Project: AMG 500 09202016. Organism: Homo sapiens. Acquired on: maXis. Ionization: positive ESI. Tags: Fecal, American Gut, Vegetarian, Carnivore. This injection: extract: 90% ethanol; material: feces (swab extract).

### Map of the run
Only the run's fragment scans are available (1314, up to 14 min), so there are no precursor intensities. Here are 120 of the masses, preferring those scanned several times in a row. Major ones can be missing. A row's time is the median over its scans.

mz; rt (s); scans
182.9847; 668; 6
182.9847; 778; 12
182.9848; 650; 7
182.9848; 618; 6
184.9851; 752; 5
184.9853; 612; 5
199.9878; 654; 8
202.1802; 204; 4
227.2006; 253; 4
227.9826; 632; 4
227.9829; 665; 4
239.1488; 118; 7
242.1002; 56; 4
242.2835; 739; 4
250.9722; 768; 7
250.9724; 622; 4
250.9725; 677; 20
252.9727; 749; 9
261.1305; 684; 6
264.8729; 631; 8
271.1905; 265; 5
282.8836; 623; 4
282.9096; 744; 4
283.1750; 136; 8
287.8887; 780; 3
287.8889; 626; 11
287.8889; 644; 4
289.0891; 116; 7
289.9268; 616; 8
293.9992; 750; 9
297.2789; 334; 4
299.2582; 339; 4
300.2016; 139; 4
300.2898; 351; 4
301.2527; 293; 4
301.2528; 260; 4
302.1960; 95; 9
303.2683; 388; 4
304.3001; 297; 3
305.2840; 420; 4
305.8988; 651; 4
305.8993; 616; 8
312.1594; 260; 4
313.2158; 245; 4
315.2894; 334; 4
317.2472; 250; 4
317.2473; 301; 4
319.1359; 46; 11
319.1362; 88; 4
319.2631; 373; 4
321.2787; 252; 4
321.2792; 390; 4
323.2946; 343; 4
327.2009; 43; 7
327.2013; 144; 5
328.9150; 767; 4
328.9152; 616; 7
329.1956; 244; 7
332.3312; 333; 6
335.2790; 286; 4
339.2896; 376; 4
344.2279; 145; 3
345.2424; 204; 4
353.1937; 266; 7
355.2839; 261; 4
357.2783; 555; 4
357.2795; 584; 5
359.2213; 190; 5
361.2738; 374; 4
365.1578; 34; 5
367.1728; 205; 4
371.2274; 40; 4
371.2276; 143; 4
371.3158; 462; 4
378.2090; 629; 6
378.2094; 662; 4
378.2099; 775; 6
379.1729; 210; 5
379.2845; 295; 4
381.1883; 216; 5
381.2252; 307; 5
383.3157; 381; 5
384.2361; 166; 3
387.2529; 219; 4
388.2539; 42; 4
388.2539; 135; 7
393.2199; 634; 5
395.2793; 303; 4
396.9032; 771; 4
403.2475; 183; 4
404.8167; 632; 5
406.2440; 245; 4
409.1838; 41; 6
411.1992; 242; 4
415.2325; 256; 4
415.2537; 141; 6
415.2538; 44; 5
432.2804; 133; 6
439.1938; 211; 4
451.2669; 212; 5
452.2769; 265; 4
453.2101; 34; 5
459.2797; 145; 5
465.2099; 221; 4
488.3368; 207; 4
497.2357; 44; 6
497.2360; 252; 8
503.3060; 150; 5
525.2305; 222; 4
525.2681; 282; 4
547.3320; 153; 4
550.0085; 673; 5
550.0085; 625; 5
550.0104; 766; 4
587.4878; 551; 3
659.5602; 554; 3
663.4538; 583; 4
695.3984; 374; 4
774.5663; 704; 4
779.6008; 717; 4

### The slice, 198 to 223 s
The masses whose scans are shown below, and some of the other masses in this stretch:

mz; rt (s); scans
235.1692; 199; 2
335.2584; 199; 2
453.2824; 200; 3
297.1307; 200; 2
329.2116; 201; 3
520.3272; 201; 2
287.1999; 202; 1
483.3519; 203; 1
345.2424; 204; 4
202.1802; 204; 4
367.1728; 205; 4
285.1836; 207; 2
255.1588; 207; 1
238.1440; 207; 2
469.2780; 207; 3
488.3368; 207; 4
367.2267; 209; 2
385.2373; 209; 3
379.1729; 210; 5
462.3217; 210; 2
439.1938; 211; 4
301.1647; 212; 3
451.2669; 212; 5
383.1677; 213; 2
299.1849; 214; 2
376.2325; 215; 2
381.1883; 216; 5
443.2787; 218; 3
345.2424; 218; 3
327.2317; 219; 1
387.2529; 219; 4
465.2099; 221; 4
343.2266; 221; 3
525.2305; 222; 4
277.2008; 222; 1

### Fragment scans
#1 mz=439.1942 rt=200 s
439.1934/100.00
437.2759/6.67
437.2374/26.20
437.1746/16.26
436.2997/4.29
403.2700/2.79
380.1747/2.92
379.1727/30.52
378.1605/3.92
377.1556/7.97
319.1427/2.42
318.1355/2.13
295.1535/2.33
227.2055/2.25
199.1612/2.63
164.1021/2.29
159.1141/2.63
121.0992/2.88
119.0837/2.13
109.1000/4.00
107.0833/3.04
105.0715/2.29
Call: Best ion formula, uncertain: C20H32NaO9+.

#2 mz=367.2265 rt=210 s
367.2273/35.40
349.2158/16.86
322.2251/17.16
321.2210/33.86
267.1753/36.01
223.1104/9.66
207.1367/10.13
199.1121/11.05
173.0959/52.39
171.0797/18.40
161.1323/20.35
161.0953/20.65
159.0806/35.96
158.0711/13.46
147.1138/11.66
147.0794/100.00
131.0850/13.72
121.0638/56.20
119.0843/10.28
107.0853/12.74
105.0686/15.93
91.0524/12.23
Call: Ion formula C24H31O3+; adduct and structure open. Class: Steroids and steroid derivatives.
Possible structures for C24H32O4 [M+H-H2O]+ (probability):
0.07 CC(C=CC(=O)O)C1CCC2C3CCC4=CC(=O)C=CC4(C)C3CC(O)C12C
0.05 CC(C=CC(=O)O)C1CCC2C3C(O)CC4=CC(=O)C=CC4(C)C3CCC12C (in silico)
0.03 COc1ccc2c(c1)CCC1C2CCC2(C)C1CCC2(O)CC=CCC(=O)O
0.85 not listed
Peaks:
105.0686 C8H9+
107.0853 C8H11+
119.0843 C9H11+
121.0638 C8H9O+
131.0850 C10H11+
147.0794 C10H11O+
158.0711 C11H10O+•
161.0953 C11H13O+
161.1323 C12H17+
171.0797 C12H11O+
173.0959 C12H13O+
207.1367 C13H19O2+
223.1104 C16H15O+
367.2273 C24H31O3+ (precursor)

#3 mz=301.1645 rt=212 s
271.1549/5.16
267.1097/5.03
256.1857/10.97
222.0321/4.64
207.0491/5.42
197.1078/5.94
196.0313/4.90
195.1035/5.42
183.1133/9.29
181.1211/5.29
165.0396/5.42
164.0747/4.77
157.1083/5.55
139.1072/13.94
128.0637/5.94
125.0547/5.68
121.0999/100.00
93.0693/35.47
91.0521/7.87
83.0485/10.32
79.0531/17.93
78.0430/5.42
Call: Ion formula C15H25O6+; adduct and structure open.
Peaks:
79.0531 C6H7+
83.0485 C5H7O+
93.0693 C7H9+
121.0999 C9H13+
181.1211 C11H17O2+

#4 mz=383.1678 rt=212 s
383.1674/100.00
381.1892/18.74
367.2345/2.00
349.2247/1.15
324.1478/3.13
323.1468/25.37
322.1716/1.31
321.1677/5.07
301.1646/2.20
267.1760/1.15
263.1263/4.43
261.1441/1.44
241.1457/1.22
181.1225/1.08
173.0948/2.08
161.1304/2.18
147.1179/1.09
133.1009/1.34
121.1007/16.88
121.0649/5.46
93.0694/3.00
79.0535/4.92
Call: Ion C17H28NaO8+, likely [M+Na]+ of C17H28O8; structure open. Class: Carboxylic acids and derivatives.
Possible structures for C17H28O8 [M+Na]+ (probability):
0.25 4,6,8-triacetyloxynonan-2-yl acetate, CC(=O)OC(C)CC(CC(CC(C)OC(C)=O)OC(C)=O)OC(C)=O
0.23 [5-acetyloxy-3,3-bis(2-acetyloxyethyl)pentyl] acetate, CC(=O)OCCC(CCOC(C)=O)(CCOC(C)=O)CCOC(C)=O
0.08 [(2R,3R,4R,5S)-3,4,5-triacetyloxynonan-2-yl] acetate, CCCCC(OC(C)=O)C(OC(C)=O)C(OC(C)=O)C(C)OC(C)=O
0.44 not listed
Peaks:
79.0535 C6H7+
93.0694 C7H9+
121.0649 C8H9O+
121.1007 C9H13+
133.1009 C10H13+
173.0948 C12H13O+
261.1441 C14H22NaO3+
263.1263 C15H19O4+
323.1468 C17H23O6+
383.1674 C17H28NaO8+ (precursor)

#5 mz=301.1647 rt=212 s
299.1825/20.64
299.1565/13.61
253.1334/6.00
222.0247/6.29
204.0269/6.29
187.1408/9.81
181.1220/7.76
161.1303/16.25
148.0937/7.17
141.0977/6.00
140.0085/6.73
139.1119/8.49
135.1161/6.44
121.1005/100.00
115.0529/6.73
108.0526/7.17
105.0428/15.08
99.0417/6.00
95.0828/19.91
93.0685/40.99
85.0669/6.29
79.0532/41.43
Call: Ion formula C15H25O6+; adduct and structure open.
Peaks:
79.0532 C6H7+
93.0685 C7H9+
115.0529 C9H7+
121.1005 C9H13+
135.1161 C10H15+
139.1119 C9H15O+
181.1220 C11H17O2+

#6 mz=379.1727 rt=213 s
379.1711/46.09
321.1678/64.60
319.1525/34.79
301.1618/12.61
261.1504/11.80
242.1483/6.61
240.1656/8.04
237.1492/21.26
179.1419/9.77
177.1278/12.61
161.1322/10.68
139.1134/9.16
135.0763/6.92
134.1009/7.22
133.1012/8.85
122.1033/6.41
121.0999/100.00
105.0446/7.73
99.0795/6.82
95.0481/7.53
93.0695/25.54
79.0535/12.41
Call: Ion C18H28NaO7+, likely [M+Na]+ of C18H28O7; structure open. Class: Carboxylic acids and derivatives. A better scan would help confirm this.
Peaks:
79.0535 C6H7+
93.0695 C7H9+
95.0481 C6H7O+
99.0795 C6H11O+
121.0999 C9H13+
133.1012 C10H13+
135.0763 C7H12NaO+
161.1322 C12H17+
179.1419 C12H19O+
301.1618 C15H25O6+ loss of C3H3NaO
319.1525 C18H23O5+
321.1678 C18H25O5+
379.1711 C18H28NaO7+ (precursor)

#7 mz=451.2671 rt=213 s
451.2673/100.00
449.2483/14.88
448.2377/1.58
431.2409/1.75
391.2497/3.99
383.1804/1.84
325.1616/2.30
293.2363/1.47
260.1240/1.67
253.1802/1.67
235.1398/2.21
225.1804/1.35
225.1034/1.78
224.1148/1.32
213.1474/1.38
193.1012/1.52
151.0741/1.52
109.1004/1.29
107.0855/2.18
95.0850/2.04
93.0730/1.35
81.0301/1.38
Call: Low-mass fragments fit 109.1004 C8H13+, 107.0855 C8H11+, 95.0850 C7H11+.

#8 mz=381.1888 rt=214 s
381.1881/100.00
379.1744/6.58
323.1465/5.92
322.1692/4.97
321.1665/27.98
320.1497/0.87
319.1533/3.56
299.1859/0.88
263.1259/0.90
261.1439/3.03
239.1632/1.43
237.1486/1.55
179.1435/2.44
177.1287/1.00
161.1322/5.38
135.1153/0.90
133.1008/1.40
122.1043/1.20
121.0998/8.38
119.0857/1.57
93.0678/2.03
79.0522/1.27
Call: Ion C18H30NaO7+, likely [M+Na]+ of C18H30O7; structure open.
Possible structures for C18H30O7 [M+Na]+ (probability):
0.16 2-[6-(2,4-diacetyloxybutyl)-3-methyloxan-2-yl]ethyl acetate, CC(=O)OCCC(CC1CCC(C)C(CCOC(C)=O)O1)OC(C)=O
0.84 not listed
Peaks:
119.0857 C9H11+
121.0998 C9H13+
133.1008 C10H13+
161.1322 C12H17+
239.1632 C14H23O3+
261.1439 C14H22NaO3+
321.1665 C16H26NaO5+ loss of C2H4O2
381.1881 C18H30NaO7+ (precursor)

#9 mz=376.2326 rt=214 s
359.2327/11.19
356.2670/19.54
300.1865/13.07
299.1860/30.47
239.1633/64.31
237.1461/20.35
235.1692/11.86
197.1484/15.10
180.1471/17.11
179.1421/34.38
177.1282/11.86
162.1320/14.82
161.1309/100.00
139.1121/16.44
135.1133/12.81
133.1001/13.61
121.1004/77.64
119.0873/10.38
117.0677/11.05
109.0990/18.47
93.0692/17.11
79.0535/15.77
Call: Appears at about the same time as scan 8, and together they fit one molecule, C18H30O7, as [M+Na]+ there and [M+NH4]+ here. So this ion is probably C18H34NO7+.
Peaks:
79.0535 C6H7+
93.0692 C7H9+
121.1004 C9H13+
133.1001 C10H13+
161.1309 C12H17+
179.1421 C12H19O+
239.1633 C14H23O3+

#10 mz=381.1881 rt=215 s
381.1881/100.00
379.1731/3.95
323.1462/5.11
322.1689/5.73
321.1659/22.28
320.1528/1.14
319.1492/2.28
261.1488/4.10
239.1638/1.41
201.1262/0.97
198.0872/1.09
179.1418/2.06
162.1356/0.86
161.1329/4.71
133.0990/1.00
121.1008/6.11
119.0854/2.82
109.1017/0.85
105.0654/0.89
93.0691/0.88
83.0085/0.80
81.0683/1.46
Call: Ion C18H30NaO7+, likely [M+Na]+ of C18H30O7; structure open.
Possible structures for C18H30O7 [M+Na]+ (probability):
0.16 2-[6-(2,4-diacetyloxybutyl)-3-methyloxan-2-yl]ethyl acetate, CC(=O)OCCC(CC1CCC(C)C(CCOC(C)=O)O1)OC(C)=O
0.84 not listed
Peaks:
119.0854 C9H11+
121.1008 C9H13+
179.1418 C12H19O+
201.1262 C14H17O+
319.1492 C16H24NaO5+ loss of C2H6O2
321.1659 C16H26NaO5+ loss of C2H4O2
381.1881 C18H30NaO7+ (precursor)

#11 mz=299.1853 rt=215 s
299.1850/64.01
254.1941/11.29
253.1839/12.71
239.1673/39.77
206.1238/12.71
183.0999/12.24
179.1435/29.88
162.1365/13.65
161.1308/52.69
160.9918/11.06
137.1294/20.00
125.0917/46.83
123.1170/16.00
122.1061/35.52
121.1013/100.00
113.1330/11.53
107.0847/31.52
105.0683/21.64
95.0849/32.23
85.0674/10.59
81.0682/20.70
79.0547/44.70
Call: Ion formula C16H27O5+; adduct and structure open.
Possible structures for C16H26O5 [M+H]+ (probability):
0.10 COC1OC(OC(C)=O)C23OCCC2C(C)CCC3C1C
0.03 CC(=O)OCCCC12OC1(C)CC(OC(C)=O)CC2(C)C
0.87 not listed
Peaks:
79.0547 C6H7+
95.0849 C7H11+
105.0683 C8H9+
107.0847 C8H11+
121.1013 C9H13+
123.1170 C9H15+
161.1308 C12H17+
183.0999 C10H15O3+
299.1850 C16H27O5+ (precursor)

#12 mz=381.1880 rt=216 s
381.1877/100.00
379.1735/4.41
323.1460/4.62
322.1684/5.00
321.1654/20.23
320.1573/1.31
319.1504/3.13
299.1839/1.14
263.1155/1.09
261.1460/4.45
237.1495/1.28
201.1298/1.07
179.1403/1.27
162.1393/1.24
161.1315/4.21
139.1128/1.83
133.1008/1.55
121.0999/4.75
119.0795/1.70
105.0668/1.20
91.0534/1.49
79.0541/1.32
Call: Ion C18H30NaO7+, likely [M+Na]+ of C18H30O7; structure open.
Possible structures for C18H30O7 [M+Na]+ (probability):
0.15 2-[6-(2,4-diacetyloxybutyl)-3-methyloxan-2-yl]ethyl acetate, CC(=O)OCCC(CC1CCC(C)C(CCOC(C)=O)O1)OC(C)=O
0.85 not listed
Peaks:
79.0541 C6H7+
91.0534 C7H7+
121.0999 C9H13+
133.1008 C10H13+
161.1315 C12H17+
179.1403 C10H20NaO+
299.1839 C16H27O5+ loss of C2H3NaO2
319.1504 C16H24NaO5+ loss of C2H6O2
321.1654 C16H26NaO5+ loss of C2H4O2
381.1877 C18H30NaO7+ (precursor)

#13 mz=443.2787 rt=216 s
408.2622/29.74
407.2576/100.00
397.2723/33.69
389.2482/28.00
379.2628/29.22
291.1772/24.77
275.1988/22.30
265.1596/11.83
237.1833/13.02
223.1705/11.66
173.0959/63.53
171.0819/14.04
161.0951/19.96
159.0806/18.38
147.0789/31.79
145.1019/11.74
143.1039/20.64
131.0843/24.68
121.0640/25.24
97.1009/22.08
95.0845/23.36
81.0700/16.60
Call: Ion C27H39O5+, likely [M+H]+ of C27H38O5; structure open.

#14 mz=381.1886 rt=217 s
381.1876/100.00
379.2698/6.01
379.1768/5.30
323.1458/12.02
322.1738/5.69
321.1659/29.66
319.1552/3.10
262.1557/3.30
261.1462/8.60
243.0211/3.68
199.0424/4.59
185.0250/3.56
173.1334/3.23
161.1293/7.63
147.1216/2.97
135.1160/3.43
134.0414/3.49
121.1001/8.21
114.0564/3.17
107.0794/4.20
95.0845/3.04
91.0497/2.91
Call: Best ion formula, uncertain: C18H30NaO7+.
Peaks:
95.0845 C7H11+
121.1001 C9H13+
135.1160 C10H15+
261.1462 C16H21O3+
262.1557 C16H22O3+•
321.1659 C16H26NaO5+ loss of C2H4O2
323.1458 C15H24NaO6+ loss of C3H6O
381.1876 C18H30NaO7+ (precursor)

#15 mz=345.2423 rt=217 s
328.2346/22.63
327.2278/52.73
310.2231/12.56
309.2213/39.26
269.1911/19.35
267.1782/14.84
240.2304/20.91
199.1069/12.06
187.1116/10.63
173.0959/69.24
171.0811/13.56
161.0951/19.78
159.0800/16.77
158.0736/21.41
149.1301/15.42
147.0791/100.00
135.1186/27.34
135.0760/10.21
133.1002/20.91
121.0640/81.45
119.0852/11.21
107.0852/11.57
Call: Ion formula C22H33O3+; adduct and structure open. A better scan would help confirm this.
Possible structures for C22H32O3 [M+H]+ (probability):
0.13 CC(CO)C1CCC2C3C(O)CC4=CC(=O)C=CC4(C)C3CCC12C
0.10 CC(CO)C1CC(O)C2C3CCC4=CC(=O)C=CC4(C)C3CCC12C
0.07 CC(CO)C1C(O)CC2C3CCC4=CC(=O)C=CC4(C)C3CCC21C
0.06 CCC1C2CCC3=CC(=O)C=CC3(C)C2C(O)CC1(C)C(C)C(C)=O
0.05 CC(CO)C1CCC2C3CCC4=CC(=O)C=CC4(C)C3C(O)CC12C
0.59 not listed
Peaks:
107.0852 C8H11+
119.0852 C9H11+
121.0640 C8H9O+
133.1002 C10H13+
147.0791 C10H11O+
159.0800 C11H11O+
161.0951 C11H13O+
173.0959 C12H13O+
187.1116 C13H15O+

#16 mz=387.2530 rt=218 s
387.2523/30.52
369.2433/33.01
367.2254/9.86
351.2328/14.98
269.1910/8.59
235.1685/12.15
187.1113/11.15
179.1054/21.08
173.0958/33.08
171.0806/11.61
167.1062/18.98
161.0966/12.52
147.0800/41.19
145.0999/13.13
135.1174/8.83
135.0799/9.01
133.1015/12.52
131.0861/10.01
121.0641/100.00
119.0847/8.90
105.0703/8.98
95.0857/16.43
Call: Ion C24H35O4+, likely [M+H]+ of C24H34O4; structure open. Class: Steroids and steroid derivatives.
Possible structures for C24H34O4 [M+H]+ (probability):
0.18 7alpha-Hydroxy-3-oxochola-1,4-dien-24-oic Acid, CC(CCC(=O)O)C1CCC2C3C(O)CC4=CC(=O)C=CC4(C)C3CCC12C
0.06 CC12C=CC(=O)C=C1CCC1C2CCC2(C)C(C(CO)CCC(=O)O)CCC12
0.76 not listed
Peaks:
95.0857 C7H11+
119.0847 C9H11+
121.0641 C8H9O+
135.0799 C9H11O+
145.0999 C11H13+
147.0800 C10H11O+
167.1062 C10H15O2+
173.0958 C12H13O+
179.1054 C11H15O2+
187.1113 C13H15O+
235.1685 C15H23O2+
387.2523 C24H35O4+ (precursor)

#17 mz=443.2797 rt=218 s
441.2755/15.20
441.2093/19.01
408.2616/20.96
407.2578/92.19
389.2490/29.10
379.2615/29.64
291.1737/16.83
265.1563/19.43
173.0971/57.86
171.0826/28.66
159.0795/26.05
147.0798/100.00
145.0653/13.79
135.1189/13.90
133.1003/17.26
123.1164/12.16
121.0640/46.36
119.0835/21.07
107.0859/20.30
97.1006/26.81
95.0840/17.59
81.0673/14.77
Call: Best ion formula, uncertain: C27H39O5+.

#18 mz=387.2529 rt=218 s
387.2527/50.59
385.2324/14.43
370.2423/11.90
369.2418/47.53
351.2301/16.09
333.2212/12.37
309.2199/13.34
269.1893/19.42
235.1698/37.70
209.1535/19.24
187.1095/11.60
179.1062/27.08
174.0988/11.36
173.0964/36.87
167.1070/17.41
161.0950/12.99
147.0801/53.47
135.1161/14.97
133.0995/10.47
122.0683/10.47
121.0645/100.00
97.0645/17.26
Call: Ion C24H35O4+, likely [M+H]+ of C24H34O4; structure open. Class: Steroids and steroid derivatives.
Possible structures for C24H34O4 [M+H]+ (probability):
0.18 7alpha-Hydroxy-3-oxochola-1,4-dien-24-oic Acid, CC(CCC(=O)O)C1CCC2C3C(O)CC4=CC(=O)C=CC4(C)C3CCC12C
0.06 CC12C=CC(=O)C=C1CCC1C2CCC2(C)C(C(CO)CCC(=O)O)CCC12
0.76 not listed
Peaks:
97.0645 C6H9O+
121.0645 C8H9O+
133.0995 C10H13+
135.1161 C10H15+
147.0801 C10H11O+
161.0950 C11H13O+
179.1062 C11H15O2+
269.1893 C19H25O+
309.2199 C22H29O+ loss of C2H6O3
351.2301 C24H31O2+ loss of 2 H2O
387.2527 C24H35O4+ (precursor)

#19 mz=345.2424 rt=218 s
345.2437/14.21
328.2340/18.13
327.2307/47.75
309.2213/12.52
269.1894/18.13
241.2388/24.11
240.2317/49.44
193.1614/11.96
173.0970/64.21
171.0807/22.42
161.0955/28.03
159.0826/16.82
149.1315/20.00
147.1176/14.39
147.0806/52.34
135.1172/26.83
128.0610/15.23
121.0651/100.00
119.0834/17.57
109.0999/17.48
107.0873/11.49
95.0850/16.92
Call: Ion formula C22H33O3+; adduct and structure open. A better scan would help confirm this.

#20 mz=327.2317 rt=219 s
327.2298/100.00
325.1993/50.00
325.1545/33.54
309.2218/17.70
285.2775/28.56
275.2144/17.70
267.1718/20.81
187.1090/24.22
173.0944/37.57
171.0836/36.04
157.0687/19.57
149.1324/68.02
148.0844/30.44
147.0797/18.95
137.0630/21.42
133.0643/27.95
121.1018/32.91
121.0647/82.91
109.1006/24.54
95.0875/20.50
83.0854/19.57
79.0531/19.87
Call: Ion formula C22H31O2+; adduct and structure open.

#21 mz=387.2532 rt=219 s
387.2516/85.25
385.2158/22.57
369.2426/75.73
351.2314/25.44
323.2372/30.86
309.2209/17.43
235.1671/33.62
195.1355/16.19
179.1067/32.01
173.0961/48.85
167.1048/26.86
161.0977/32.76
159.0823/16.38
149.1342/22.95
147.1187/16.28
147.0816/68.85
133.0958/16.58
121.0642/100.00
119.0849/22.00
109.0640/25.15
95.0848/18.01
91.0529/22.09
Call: Ion formula C24H35O4+; adduct and structure open. A better scan would help confirm this.

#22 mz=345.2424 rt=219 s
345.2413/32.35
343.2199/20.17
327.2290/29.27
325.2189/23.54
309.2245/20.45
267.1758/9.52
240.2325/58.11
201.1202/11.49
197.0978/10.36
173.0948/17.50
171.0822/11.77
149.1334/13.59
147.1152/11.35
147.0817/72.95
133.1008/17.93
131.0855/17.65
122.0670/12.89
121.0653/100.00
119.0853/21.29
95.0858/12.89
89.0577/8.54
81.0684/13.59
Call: Ion formula C22H33O3+; adduct and structure open.

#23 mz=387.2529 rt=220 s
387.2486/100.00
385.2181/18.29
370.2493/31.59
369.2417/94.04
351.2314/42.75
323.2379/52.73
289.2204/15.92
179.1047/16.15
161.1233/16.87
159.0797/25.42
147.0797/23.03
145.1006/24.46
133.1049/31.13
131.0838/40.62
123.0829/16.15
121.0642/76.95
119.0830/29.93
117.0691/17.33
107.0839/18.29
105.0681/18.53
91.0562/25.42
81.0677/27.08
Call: Ion formula C24H35O4+; adduct and structure open.

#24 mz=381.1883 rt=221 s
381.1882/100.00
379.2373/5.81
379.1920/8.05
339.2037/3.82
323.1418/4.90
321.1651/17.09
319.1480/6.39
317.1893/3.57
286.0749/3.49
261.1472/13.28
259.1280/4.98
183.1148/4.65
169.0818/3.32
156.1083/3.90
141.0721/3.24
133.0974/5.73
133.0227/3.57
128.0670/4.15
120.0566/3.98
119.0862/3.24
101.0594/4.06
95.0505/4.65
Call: Precursor loses C2H4O2 to 321.1651. Low-mass fragments fit 101.0594 C5H9O2+.

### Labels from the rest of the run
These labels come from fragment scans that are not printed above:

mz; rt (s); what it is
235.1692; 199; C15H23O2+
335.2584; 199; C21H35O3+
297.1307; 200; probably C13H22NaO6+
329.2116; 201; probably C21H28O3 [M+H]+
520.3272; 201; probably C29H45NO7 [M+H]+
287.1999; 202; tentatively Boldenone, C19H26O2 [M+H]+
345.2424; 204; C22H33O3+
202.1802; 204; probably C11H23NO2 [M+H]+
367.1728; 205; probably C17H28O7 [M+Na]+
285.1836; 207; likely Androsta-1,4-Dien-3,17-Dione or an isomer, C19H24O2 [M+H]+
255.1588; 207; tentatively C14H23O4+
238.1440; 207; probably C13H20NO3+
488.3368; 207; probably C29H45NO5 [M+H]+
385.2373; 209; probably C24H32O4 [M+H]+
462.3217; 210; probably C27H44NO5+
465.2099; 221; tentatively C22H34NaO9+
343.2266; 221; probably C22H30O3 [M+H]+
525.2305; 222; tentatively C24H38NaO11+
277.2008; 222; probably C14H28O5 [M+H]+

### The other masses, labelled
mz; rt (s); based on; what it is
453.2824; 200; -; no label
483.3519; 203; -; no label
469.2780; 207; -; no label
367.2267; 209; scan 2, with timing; probably [M+H-H2O]+ of the molecule that gives 385.2373 (C24H32O4)
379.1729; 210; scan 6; probably C18H28O7 [M+Na]+
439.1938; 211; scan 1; tentatively C20H32NaO9+
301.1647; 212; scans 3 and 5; C15H25O6+
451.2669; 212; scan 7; no label
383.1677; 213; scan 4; probably C17H28O8 [M+Na]+
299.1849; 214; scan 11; C16H27O5+
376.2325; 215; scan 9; probably C18H30O7 [M+NH4]+
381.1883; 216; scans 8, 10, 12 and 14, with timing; probably [M+Na]+ of the molecule that gives 376.2325 (C18H30O7)
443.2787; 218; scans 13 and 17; probably C27H38O5 [M+H]+
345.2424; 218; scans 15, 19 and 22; probably C22H33O3+
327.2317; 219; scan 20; probably C22H31O2+
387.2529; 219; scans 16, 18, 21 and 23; probably C24H34O4 [M+H]+

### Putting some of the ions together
- At 209 s, 2 masses probably come from one molecule, C24H32O4: 385.2373 [M+H]+ and 367.2267 [M+H-H2O]+.
- At 215 s, 2 masses probably come from one molecule, C18H30O7: 376.2325 [M+NH4]+ and 381.1883 [M+Na]+.